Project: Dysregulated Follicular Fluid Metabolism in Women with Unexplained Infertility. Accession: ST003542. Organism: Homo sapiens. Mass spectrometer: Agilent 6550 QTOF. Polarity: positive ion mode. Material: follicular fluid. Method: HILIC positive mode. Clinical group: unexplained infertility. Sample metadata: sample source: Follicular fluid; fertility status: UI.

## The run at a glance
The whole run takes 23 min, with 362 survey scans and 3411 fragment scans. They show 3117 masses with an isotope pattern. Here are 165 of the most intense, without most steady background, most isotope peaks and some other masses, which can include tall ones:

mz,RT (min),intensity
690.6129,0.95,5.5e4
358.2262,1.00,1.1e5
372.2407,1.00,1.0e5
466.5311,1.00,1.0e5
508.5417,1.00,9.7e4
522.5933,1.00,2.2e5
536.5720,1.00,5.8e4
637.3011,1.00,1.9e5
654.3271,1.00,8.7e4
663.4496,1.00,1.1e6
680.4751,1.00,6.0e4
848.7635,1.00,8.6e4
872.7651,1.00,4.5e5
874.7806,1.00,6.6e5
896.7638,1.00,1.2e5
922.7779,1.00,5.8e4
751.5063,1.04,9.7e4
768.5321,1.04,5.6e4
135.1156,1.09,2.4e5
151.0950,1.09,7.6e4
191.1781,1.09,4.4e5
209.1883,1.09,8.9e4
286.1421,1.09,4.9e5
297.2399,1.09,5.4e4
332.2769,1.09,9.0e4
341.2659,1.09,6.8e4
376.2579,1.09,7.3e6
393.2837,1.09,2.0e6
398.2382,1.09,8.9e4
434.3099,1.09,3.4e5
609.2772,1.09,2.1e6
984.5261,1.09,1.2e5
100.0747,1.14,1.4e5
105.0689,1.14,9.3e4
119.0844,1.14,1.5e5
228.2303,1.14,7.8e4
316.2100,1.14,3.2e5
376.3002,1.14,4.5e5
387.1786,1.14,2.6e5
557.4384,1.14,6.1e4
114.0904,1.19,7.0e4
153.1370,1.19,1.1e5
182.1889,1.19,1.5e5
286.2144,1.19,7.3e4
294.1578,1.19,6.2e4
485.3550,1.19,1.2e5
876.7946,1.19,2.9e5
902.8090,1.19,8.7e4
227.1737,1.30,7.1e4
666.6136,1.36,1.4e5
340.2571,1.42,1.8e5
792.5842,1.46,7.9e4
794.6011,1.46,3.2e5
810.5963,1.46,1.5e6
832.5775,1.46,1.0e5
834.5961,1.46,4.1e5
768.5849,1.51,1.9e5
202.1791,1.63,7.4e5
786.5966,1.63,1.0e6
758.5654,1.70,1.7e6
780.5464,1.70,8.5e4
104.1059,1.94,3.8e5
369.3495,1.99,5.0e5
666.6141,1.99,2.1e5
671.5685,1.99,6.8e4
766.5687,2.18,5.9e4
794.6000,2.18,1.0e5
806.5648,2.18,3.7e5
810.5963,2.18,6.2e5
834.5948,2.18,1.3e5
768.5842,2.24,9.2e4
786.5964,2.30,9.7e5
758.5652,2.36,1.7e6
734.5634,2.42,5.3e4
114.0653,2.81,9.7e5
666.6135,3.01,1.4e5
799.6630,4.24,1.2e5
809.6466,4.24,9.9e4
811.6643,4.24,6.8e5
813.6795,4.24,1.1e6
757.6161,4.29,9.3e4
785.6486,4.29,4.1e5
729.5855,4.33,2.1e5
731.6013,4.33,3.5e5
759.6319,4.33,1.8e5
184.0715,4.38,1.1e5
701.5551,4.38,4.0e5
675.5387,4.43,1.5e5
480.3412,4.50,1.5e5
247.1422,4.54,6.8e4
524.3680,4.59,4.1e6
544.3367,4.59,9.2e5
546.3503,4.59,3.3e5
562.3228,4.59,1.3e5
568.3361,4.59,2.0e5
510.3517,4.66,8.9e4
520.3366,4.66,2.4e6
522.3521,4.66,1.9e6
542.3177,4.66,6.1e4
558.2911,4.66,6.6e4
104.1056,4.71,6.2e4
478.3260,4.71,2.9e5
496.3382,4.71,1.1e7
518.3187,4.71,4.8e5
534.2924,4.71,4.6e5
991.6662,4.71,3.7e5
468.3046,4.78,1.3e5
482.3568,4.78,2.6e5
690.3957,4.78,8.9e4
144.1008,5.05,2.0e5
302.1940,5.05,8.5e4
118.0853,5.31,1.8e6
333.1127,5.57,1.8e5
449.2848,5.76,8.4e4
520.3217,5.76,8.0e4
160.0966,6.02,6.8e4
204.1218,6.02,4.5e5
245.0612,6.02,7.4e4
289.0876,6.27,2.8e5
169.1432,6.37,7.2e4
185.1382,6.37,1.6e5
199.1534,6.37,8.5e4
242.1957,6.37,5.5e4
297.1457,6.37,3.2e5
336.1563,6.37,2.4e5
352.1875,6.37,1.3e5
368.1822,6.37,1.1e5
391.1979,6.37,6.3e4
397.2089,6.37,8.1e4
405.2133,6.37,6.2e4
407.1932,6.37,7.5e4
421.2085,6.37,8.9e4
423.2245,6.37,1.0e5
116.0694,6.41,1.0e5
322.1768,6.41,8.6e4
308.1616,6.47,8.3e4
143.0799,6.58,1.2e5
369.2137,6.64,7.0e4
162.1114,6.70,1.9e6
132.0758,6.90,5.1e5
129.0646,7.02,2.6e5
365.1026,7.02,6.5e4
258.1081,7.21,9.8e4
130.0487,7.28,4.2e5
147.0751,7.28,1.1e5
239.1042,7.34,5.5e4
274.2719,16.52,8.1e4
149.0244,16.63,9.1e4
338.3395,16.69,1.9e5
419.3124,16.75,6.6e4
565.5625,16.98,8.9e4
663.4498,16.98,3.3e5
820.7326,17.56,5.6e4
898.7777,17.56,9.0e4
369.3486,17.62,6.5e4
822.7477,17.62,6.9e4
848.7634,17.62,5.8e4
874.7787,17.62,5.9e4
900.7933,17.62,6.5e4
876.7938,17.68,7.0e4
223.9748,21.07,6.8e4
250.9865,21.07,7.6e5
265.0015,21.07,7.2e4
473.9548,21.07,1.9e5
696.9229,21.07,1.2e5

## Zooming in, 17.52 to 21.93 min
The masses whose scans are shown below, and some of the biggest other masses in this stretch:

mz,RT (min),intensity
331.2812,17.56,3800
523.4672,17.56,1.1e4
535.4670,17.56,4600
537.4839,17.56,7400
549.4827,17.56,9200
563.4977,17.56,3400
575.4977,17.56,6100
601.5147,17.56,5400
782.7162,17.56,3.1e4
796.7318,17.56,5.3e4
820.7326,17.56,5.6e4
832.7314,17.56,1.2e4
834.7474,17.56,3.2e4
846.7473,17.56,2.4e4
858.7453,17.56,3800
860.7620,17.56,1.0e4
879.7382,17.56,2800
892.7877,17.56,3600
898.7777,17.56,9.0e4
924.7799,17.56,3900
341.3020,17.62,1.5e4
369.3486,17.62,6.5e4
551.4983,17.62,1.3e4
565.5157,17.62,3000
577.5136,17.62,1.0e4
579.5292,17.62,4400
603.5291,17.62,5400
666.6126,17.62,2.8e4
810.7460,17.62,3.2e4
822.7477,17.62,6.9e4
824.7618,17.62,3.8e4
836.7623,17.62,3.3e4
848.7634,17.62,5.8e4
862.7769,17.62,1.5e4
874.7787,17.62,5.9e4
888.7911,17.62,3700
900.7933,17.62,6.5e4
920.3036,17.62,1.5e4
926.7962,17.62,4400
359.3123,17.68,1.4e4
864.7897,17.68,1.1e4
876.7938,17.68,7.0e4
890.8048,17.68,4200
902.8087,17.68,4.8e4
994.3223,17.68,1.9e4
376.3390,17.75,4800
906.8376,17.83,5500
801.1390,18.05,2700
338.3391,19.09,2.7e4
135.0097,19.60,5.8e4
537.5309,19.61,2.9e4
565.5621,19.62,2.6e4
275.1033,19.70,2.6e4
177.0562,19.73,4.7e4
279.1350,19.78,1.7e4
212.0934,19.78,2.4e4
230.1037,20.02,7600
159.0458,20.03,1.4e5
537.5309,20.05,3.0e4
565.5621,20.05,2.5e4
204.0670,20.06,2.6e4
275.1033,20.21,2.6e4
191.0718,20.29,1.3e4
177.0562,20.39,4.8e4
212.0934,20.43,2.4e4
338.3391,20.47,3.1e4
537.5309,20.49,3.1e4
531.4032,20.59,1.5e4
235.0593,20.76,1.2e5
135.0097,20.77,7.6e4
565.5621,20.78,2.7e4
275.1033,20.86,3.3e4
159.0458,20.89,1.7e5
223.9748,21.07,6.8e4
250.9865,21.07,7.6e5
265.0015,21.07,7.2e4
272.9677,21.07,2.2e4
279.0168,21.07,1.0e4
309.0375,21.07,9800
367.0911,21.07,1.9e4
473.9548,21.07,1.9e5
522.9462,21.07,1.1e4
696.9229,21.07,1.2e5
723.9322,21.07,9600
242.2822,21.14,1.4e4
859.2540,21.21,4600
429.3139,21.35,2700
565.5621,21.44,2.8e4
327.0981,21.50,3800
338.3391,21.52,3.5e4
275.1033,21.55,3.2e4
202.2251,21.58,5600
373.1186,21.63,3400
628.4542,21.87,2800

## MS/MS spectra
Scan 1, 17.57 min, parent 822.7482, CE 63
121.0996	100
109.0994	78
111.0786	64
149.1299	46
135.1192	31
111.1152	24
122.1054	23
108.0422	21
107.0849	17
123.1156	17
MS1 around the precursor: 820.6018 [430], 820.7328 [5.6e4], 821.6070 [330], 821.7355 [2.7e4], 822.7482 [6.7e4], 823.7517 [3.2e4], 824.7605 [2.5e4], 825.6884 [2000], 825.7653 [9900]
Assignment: The ion is C51H100NO6+. (p = 0.96). Likely class: Glycerolipids.
Assigned peaks:
m/z 149.1299 C11H17+
m/z 123.1156 C9H15+
m/z 121.0996 C9H13+
m/z 111.1152 C8H15+
m/z 111.0786 C7H11O+
m/z 109.0994 C8H13+
m/z 107.0849 C8H11+

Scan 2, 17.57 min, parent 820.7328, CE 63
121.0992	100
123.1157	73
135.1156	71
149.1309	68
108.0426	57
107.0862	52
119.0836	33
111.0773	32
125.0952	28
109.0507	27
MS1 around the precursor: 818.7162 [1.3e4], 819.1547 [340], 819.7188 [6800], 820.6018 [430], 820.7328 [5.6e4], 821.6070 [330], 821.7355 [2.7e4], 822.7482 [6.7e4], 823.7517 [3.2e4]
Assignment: The ion is C51H98NO6+. (p = 0.93). Likely class: Glycerolipids.
Assigned peaks:
m/z 149.1309 C11H17+
m/z 135.1156 C10H15+
m/z 125.0952 C8H13O+
m/z 123.1157 C9H15+
m/z 121.0992 C9H13+
m/z 119.0836 C9H11+

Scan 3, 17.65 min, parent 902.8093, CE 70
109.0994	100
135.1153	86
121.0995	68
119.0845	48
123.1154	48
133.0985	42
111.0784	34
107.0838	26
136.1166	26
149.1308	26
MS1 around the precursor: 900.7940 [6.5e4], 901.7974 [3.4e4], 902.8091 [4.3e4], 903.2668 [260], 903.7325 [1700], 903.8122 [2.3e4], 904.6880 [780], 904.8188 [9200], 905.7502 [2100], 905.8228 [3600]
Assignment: Tentative composition C57H108NO6+.
Assigned peaks:
m/z 149.1308 C11H17+
m/z 135.1153 C10H15+
m/z 123.1154 C9H15+
m/z 121.0995 C9H13+
m/z 119.0845 C9H11+
m/z 111.0784 C7H11O+
m/z 109.0994 C8H13+
m/z 107.0838 C8H11+

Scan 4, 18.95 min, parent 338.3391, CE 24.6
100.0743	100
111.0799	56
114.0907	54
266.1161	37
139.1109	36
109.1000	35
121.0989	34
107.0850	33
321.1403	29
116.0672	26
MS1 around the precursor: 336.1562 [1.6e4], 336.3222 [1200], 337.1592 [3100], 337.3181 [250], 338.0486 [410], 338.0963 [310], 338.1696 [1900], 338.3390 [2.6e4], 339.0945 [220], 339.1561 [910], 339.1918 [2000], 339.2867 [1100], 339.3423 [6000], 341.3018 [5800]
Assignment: The ion is C22H44NO+. (p = 0.99).
Assigned peaks:
m/z 139.1109 C9H15O+
m/z 121.0989 C9H13+
m/z 114.0907 C6H12NO+
m/z 111.0799 C7H11O+
m/z 109.1000 C8H13+
m/z 107.0850 C8H11+
m/z 100.0743 C5H10NO+

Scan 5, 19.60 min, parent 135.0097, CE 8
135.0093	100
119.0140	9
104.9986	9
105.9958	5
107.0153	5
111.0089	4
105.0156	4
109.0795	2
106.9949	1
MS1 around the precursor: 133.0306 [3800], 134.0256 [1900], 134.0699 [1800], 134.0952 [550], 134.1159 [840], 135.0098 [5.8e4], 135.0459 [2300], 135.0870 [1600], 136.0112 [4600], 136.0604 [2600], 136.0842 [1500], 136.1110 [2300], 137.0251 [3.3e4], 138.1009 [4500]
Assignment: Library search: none. No formula scored well. Mass differences fit CO to 107.0153, CH2O to 104.9986.

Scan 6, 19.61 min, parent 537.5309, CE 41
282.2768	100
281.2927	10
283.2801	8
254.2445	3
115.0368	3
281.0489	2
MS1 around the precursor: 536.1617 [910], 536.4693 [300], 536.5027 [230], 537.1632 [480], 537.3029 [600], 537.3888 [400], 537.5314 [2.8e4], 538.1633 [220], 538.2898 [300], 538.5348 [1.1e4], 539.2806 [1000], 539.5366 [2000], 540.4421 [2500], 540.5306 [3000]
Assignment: [M+H]+ of C34H68N2O2; a weak lead is N-[2-(hexadecanoylamino)ethyl]hexadecanamide, CCCCCCCCCCCCCCCC(=O)NCCNC(=O)CCCCCCCCCCCCCCC or something close to it. (p = 0.65). Likely class: Fatty Acyls.
Assigned peaks:
m/z 282.2768 C18H36NO+
m/z 281.2927 C18H37N2+

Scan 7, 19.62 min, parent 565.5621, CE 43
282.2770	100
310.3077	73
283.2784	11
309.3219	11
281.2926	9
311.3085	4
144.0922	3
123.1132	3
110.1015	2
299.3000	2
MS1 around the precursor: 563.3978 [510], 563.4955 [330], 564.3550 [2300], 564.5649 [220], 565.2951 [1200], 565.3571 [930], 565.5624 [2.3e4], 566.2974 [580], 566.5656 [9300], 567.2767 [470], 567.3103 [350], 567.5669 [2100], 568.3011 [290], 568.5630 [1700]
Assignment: Likely N-[2-(hexadecanoylamino)ethyl]octadecanamide, CCCCCCCCCCCCCCCCCC(=O)NCCNC(=O)CCCCCCCCCCCCCCC or a close isomer (C36H72N2O2, [M+H]+). (p = 0.72).
Assigned peaks:
m/z 310.3077 C20H40NO+
m/z 282.2770 C18H36NO+
m/z 281.2926 C18H37N2+

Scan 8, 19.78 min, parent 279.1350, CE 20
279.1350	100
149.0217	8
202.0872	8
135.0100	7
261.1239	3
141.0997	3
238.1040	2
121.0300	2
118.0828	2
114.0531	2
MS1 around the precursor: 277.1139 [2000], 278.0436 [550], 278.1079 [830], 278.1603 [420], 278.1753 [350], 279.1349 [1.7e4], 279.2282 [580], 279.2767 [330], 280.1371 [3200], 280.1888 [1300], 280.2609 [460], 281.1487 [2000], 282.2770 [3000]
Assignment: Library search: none. Formula candidates: C11H23N2O4S+, score 0.71. If right, neutral C11H22N2O4S, [M+H]+. If C11H23N2O4S+: peaks explained: 261.1239 C11H21N2O3S+, 202.0872 C9H16NO2S+, 149.0217 C8H5O3+, 141.0997 C7H13N2O+, 135.0100 C4H7O3S+, 121.0300 C4H9O2S+, 114.0531 C5H8NO2+. Mass differences fit H2O to 261.1239.

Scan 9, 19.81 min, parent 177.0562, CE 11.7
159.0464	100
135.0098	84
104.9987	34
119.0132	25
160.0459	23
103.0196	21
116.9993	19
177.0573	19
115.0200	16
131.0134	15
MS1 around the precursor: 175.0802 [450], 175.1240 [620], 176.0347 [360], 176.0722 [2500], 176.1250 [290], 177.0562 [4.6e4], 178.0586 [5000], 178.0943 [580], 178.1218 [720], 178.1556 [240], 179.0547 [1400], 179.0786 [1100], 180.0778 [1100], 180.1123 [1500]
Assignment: Probably not a sample metabolite as such: aluminium adduct ion, AlC5H12NO4+. (p = 0.73)

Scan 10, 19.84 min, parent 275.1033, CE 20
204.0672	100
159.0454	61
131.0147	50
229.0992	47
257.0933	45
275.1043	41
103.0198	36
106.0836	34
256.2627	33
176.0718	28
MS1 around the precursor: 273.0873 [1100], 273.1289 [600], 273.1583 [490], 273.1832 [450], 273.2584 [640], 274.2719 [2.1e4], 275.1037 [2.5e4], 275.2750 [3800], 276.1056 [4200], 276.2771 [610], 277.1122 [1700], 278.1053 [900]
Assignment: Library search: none. Formula candidates: C11H19N2O4S+, score 0.64. If right, neutral C11H18N2O4S, [M+H]+. If C11H19N2O4S+: fragment formulas: 257.0933 C11H17N2O3S+, 204.0672 C8H14NO3S+, 176.0718 C7H14NO2S+, 159.0454 C7H11O2S+, 131.0147 C5H7O2S+, 103.0198 C4H7OS+.

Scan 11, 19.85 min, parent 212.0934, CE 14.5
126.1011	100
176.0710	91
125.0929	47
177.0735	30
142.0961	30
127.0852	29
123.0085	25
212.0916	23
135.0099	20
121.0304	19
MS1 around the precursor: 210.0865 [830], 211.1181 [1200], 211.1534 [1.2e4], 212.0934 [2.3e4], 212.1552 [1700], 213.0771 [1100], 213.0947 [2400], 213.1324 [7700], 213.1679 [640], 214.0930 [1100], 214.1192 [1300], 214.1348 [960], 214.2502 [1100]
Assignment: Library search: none. No formula scored well. Mass differences fit 2 H2O to 176.0710, C3H9NO2 to 121.0304. Small ions: 126.1011 C6H12N3+.

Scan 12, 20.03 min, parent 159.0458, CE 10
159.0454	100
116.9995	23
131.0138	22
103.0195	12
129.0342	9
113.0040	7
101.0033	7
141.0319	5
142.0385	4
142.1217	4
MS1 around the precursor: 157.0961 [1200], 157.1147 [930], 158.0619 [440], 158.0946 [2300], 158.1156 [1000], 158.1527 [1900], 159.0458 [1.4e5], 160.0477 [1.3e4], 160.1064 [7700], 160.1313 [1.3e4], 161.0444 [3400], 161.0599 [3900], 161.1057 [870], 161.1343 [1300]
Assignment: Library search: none. No formula scored well. Mass differences fit C2H4 to 131.0138, CH2O to 129.0342, C3H6 to 116.9995, C2H6O to 113.0040.

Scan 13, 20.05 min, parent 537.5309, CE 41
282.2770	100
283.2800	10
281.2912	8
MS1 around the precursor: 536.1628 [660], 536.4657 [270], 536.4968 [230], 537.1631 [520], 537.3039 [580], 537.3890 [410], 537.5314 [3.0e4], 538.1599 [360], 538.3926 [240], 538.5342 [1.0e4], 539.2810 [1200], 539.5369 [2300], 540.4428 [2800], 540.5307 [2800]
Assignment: [M+H]+ of C34H68N2O2; a weak lead is N-[2-(hexadecanoylamino)ethyl]hexadecanamide, CCCCCCCCCCCCCCCC(=O)NCCNC(=O)CCCCCCCCCCCCCCC or something close to it. (p = 0.67). Likely class: Fatty Acyls.
Assigned peaks:
m/z 282.2770 C18H36NO+
m/z 281.2912 C18H37N2+

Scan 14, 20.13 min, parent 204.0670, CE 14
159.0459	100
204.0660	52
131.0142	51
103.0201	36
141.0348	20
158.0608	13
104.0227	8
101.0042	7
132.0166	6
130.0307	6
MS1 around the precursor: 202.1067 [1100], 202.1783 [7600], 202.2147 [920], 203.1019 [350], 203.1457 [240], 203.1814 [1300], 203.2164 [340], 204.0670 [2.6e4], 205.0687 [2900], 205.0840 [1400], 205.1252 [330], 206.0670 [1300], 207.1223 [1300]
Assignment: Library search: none. No formula scored well. Mass differences fit CH3NO to 159.0459, CH2O2 to 158.0608.

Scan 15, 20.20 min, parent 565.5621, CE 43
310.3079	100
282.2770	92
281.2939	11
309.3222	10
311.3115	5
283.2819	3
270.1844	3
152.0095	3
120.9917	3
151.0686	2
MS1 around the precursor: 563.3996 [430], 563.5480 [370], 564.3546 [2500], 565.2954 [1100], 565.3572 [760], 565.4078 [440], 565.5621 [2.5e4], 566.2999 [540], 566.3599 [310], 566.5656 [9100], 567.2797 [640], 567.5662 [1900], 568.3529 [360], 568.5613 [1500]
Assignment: [M+H]+ of C36H72N2O2; a weak lead is N-[2-(hexadecanoylamino)ethyl]octadecanamide, CCCCCCCCCCCCCCCCCC(=O)NCCNC(=O)CCCCCCCCCCCCCCC or something close to it. A better scan would help confirm this. (p = 0.61).
Assigned peaks:
m/z 310.3079 C20H40NO+
m/z 309.3222 C20H41N2+
m/z 282.2770 C18H36NO+

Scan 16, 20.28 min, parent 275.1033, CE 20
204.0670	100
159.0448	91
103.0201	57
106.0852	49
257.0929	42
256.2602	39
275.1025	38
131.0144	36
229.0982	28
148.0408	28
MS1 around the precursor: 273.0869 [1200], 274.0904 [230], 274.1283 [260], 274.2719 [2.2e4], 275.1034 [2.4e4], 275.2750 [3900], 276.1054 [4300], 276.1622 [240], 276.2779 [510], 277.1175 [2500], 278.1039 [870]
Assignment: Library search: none. No formula scored well. Mass differences fit H2O to 257.0929, CH2O2 to 229.0982. Small ions: 106.0852 C4H12NO2+.

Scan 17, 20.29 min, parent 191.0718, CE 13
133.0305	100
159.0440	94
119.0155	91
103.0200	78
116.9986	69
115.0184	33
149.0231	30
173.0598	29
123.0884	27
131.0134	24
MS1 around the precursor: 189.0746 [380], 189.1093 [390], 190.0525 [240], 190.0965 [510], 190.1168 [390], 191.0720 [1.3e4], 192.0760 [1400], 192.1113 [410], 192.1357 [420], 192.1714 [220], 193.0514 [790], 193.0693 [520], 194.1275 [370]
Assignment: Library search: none. No formula scored well. Mass differences fit H2O to 173.0598.

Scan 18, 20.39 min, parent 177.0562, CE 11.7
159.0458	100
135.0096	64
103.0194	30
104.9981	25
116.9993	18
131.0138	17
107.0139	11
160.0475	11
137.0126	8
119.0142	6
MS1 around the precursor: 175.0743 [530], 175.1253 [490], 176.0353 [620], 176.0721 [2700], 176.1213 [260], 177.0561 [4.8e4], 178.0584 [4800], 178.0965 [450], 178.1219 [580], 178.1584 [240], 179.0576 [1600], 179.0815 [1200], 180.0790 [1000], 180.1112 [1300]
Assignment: Probably not a sample metabolite as such: aluminium adduct ion, AlC5H12NO4+. (p = 0.73)

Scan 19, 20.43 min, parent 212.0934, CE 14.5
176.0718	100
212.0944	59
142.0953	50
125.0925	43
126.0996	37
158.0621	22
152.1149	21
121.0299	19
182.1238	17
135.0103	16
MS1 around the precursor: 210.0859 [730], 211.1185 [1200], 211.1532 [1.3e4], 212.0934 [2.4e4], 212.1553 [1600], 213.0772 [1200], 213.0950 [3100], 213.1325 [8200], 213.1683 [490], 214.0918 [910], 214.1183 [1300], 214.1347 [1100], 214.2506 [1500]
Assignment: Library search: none. No formula scored well. Mass differences fit 2 H2O to 176.0718, 3 H2O to 158.0621, C3H9NO2 to 121.0299.

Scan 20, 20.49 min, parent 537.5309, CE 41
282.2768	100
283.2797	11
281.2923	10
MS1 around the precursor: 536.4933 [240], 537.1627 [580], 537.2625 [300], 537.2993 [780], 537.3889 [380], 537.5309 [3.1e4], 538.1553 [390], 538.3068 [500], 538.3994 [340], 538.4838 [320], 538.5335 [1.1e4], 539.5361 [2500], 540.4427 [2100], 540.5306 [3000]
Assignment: [M+H]+ of C34H68N2O2; a weak lead is N-[2-(hexadecanoylamino)ethyl]hexadecanamide, CCCCCCCCCCCCCCCC(=O)NCCNC(=O)CCCCCCCCCCCCCCC or something close to it. (p = 0.67). Likely class: Fatty Acyls.
Assigned peaks:
m/z 282.2768 C18H36NO+
m/z 281.2923 C18H37N2+

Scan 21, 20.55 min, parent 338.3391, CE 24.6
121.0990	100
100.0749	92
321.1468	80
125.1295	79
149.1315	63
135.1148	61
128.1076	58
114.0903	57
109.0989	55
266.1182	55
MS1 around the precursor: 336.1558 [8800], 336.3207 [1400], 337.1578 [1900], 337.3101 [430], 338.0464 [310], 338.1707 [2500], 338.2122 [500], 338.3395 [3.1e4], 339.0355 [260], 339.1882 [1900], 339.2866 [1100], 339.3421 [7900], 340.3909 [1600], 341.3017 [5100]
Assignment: Tentative composition C22H44NO+. Some main peaks are unassigned, so the spectrum may be mixed.

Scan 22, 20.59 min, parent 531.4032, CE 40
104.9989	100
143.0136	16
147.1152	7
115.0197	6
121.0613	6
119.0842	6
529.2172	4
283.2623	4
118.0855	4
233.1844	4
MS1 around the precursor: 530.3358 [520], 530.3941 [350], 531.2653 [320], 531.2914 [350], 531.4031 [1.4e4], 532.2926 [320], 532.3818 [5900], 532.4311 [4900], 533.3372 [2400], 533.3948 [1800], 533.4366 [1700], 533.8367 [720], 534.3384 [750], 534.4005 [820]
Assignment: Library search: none. Formula candidates: C30H59O5S+, score 0.09. Small ions: 147.1152 C11H15+, 119.0842 C9H11+.

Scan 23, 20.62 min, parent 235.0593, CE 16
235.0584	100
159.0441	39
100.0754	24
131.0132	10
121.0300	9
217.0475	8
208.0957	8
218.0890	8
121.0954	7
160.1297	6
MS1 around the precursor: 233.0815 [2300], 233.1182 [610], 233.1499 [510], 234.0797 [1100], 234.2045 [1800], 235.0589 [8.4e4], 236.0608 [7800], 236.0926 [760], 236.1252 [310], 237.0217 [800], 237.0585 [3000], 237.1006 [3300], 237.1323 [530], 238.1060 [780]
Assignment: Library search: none. No formula scored well. Mass differences fit H2O to 217.0475.

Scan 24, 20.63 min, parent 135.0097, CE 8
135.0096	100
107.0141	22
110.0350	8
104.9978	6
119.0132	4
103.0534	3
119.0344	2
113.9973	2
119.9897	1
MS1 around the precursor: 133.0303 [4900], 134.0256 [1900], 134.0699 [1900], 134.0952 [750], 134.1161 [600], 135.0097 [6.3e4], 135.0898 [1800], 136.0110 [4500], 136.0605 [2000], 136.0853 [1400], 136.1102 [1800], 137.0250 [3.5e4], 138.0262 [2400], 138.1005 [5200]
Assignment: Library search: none. No formula scored well. Mass differences fit CO to 107.0141, CH2O to 104.9978.

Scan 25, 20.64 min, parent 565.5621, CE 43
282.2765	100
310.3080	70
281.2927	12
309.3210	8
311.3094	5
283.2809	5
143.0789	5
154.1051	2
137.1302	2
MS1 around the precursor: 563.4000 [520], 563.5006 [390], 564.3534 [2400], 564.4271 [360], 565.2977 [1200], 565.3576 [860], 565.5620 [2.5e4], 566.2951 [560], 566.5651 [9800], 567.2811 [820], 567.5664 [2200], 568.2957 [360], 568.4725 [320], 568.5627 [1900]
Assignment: Likely N-[2-(hexadecanoylamino)ethyl]octadecanamide, CCCCCCCCCCCCCCCCCC(=O)NCCNC(=O)CCCCCCCCCCCCCCC or a close isomer (C36H72N2O2, [M+H]+). (p = 0.72).
Assigned peaks:
m/z 282.2765 C18H36NO+
m/z 281.2927 C18H37N2+
m/z 143.0789 C6H11N2O2+

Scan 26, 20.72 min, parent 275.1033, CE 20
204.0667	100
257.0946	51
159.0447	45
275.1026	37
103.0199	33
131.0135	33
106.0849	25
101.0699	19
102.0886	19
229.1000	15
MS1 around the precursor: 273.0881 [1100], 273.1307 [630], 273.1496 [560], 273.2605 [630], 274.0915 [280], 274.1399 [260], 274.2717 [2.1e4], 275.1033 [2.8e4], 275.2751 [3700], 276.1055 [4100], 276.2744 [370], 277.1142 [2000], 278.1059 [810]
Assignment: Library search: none. No formula scored well. Small ions: 106.0849 C4H12NO2+, 101.0699 C4H9N2O+.

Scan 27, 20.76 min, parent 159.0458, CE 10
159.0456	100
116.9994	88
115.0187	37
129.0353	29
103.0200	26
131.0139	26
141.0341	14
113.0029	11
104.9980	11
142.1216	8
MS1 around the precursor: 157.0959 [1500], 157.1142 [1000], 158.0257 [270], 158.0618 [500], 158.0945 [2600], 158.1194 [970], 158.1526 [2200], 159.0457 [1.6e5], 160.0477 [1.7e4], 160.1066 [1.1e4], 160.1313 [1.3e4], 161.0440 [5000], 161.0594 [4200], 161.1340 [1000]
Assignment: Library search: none. No formula scored well. Mass differences fit H2O to 141.0341, C2H4 to 131.0139, CH2O to 129.0353, C3H6 to 116.9994.

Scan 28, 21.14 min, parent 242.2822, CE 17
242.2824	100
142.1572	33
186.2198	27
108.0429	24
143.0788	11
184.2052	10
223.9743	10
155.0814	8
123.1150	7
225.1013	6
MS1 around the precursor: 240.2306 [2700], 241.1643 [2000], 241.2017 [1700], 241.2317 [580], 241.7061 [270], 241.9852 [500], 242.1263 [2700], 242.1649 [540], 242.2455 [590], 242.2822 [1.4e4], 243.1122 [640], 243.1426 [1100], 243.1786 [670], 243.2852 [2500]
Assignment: Tentatively Tetrabutylammonium, CCCC[N+](CCCC)(CCCC)CCCC (C16H36N, [M]+).

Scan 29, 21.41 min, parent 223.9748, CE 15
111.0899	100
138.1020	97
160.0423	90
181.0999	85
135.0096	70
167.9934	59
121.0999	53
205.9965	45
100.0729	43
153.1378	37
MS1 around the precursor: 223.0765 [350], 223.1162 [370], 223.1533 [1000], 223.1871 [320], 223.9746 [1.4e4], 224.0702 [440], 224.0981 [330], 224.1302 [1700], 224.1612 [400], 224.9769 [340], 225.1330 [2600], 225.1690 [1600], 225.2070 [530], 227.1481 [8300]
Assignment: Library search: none. No formula scored well.

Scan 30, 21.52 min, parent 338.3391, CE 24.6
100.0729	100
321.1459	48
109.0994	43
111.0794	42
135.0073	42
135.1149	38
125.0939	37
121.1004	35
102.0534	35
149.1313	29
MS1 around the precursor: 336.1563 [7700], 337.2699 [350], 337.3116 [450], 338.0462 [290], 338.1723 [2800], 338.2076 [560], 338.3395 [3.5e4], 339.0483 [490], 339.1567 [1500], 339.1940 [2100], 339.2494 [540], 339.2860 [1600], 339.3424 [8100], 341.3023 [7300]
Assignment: Tentative composition C22H44NO+. Some main peaks are unassigned, so the spectrum may be mixed.

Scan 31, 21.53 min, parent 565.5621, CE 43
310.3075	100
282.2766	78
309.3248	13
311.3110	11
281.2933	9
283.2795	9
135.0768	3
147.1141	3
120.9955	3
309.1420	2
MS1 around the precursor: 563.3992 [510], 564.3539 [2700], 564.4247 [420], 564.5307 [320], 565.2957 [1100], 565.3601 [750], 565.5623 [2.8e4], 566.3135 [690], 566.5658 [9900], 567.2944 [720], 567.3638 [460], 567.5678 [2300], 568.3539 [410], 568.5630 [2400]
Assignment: [M+H]+ of C36H72N2O2; a weak lead is N-[2-(hexadecanoylamino)ethyl]octadecanamide, CCCCCCCCCCCCCCCCCC(=O)NCCNC(=O)CCCCCCCCCCCCCCC or something close to it. A better scan would help confirm this. (p = 0.61).
Assigned peaks:
m/z 310.3075 C20H40NO+
m/z 282.2766 C18H36NO+

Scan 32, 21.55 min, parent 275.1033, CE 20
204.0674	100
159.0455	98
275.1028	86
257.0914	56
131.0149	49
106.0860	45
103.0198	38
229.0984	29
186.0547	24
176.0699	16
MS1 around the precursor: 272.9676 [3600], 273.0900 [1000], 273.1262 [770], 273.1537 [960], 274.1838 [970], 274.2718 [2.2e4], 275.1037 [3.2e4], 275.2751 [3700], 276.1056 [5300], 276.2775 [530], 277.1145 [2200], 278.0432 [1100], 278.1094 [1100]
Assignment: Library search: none. No formula scored well. Mass differences fit H2O to 257.0914, CH2O2 to 229.0984.

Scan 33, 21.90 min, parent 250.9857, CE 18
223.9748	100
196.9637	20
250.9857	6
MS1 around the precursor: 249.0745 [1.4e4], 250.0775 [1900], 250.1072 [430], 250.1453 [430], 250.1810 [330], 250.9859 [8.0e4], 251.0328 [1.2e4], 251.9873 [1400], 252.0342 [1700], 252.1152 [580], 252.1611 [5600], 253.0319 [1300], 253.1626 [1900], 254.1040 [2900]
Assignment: Likely inorganic or metal-containing ion. A better scan would help confirm this. (p = 0.78)

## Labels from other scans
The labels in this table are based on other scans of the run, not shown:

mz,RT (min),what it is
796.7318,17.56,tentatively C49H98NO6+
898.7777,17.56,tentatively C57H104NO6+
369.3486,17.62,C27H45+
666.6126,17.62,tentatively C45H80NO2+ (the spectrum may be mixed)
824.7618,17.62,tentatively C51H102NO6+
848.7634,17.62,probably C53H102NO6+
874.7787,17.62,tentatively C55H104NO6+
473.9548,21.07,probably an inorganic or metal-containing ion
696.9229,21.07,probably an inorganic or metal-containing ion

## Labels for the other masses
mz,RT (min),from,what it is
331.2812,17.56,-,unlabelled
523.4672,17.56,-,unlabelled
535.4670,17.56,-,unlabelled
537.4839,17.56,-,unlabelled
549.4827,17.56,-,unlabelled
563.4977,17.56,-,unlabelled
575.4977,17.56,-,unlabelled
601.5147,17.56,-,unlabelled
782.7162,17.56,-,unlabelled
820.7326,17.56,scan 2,C51H98NO6+
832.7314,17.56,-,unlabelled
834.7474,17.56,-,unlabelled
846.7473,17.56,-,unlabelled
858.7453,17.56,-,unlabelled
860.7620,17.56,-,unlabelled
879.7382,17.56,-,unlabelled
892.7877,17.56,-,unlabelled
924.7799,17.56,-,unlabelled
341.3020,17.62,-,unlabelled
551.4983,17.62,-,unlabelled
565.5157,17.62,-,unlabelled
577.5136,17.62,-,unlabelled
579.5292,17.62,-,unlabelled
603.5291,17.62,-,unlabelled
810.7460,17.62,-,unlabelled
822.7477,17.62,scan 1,C51H100NO6+
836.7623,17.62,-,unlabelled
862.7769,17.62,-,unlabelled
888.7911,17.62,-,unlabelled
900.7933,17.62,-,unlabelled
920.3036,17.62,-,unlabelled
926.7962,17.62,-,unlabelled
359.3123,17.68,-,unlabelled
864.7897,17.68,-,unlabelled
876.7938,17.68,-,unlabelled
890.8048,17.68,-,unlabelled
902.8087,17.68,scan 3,tentatively C57H108NO6+
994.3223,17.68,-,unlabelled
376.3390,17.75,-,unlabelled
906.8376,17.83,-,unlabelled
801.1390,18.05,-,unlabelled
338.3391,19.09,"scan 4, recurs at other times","C22H44NO+ (perhaps background, or a peak's tail)"
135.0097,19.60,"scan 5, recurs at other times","unlabelled (perhaps background, or a peak's tail)"
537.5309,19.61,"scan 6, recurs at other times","tentatively N-[2-(hexadecanoylamino)ethyl]hexadecanamide or an isomer, C34H68N2O2 [M+H]+, usually a lab contaminant (perhaps background, or a peak's tail)"
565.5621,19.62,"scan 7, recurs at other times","likely N-[2-(hexadecanoylamino)ethyl]octadecanamide or an isomer, C36H72N2O2 [M+H]+, usually a lab contaminant (perhaps background, or a peak's tail)"
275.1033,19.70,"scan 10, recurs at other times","unlabelled (perhaps background, or a peak's tail)"
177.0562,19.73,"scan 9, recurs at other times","probably an aluminium adduct ion (perhaps background, or a peak's tail)"
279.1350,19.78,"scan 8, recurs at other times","unlabelled (perhaps background, or a peak's tail)"
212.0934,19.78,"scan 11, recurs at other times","unlabelled (perhaps background, or a peak's tail)"
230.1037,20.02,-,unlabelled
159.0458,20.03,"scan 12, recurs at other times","unlabelled (perhaps background, or a peak's tail)"
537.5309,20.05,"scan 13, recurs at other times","tentatively N-[2-(hexadecanoylamino)ethyl]hexadecanamide or an isomer, C34H68N2O2 [M+H]+, usually a lab contaminant (perhaps background, or a peak's tail)"
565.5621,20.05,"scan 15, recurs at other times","tentatively N-[2-(hexadecanoylamino)ethyl]octadecanamide or an isomer, C36H72N2O2 [M+H]+, usually a lab contaminant (perhaps background, or a peak's tail)"
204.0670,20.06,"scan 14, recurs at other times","unlabelled (perhaps background, or a peak's tail)"
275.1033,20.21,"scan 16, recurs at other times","unlabelled (perhaps background, or a peak's tail)"
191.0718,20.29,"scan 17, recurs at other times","unlabelled (perhaps background, or a peak's tail)"
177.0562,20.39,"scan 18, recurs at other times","probably an aluminium adduct ion (perhaps background, or a peak's tail)"
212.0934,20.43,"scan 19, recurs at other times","unlabelled (perhaps background, or a peak's tail)"
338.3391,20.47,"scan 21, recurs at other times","tentatively C22H44NO+ (the spectrum may be mixed) (perhaps background, or a peak's tail)"
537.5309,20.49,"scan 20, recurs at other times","tentatively N-[2-(hexadecanoylamino)ethyl]hexadecanamide or an isomer, C34H68N2O2 [M+H]+, usually a lab contaminant (perhaps background, or a peak's tail)"
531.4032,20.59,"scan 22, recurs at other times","unlabelled (perhaps background, or a peak's tail)"
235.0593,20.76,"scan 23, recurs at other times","unlabelled (perhaps background, or a peak's tail)"
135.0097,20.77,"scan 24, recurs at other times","unlabelled (perhaps background, or a peak's tail)"
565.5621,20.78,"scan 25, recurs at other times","likely N-[2-(hexadecanoylamino)ethyl]octadecanamide or an isomer, C36H72N2O2 [M+H]+, usually a lab contaminant (perhaps background, or a peak's tail)"
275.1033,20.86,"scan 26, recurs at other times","unlabelled (perhaps background, or a peak's tail)"
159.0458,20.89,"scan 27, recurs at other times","unlabelled (perhaps background, or a peak's tail)"
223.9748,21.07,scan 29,unlabelled
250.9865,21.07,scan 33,probably an inorganic or metal-containing ion
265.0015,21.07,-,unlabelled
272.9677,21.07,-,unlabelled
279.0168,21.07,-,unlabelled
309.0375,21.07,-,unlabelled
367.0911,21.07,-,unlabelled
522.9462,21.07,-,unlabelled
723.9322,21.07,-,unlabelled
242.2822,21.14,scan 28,"tentatively Tetrabutylammonium, C16H36N [M]+, usually a lab contaminant"
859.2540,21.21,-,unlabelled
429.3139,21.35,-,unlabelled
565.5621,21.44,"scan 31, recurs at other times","tentatively N-[2-(hexadecanoylamino)ethyl]octadecanamide or an isomer, C36H72N2O2 [M+H]+, usually a lab contaminant (perhaps background, or a peak's tail)"
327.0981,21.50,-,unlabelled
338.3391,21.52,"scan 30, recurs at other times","tentatively C22H44NO+ (the spectrum may be mixed) (perhaps background, or a peak's tail)"
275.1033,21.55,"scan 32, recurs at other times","unlabelled (perhaps background, or a peak's tail)"
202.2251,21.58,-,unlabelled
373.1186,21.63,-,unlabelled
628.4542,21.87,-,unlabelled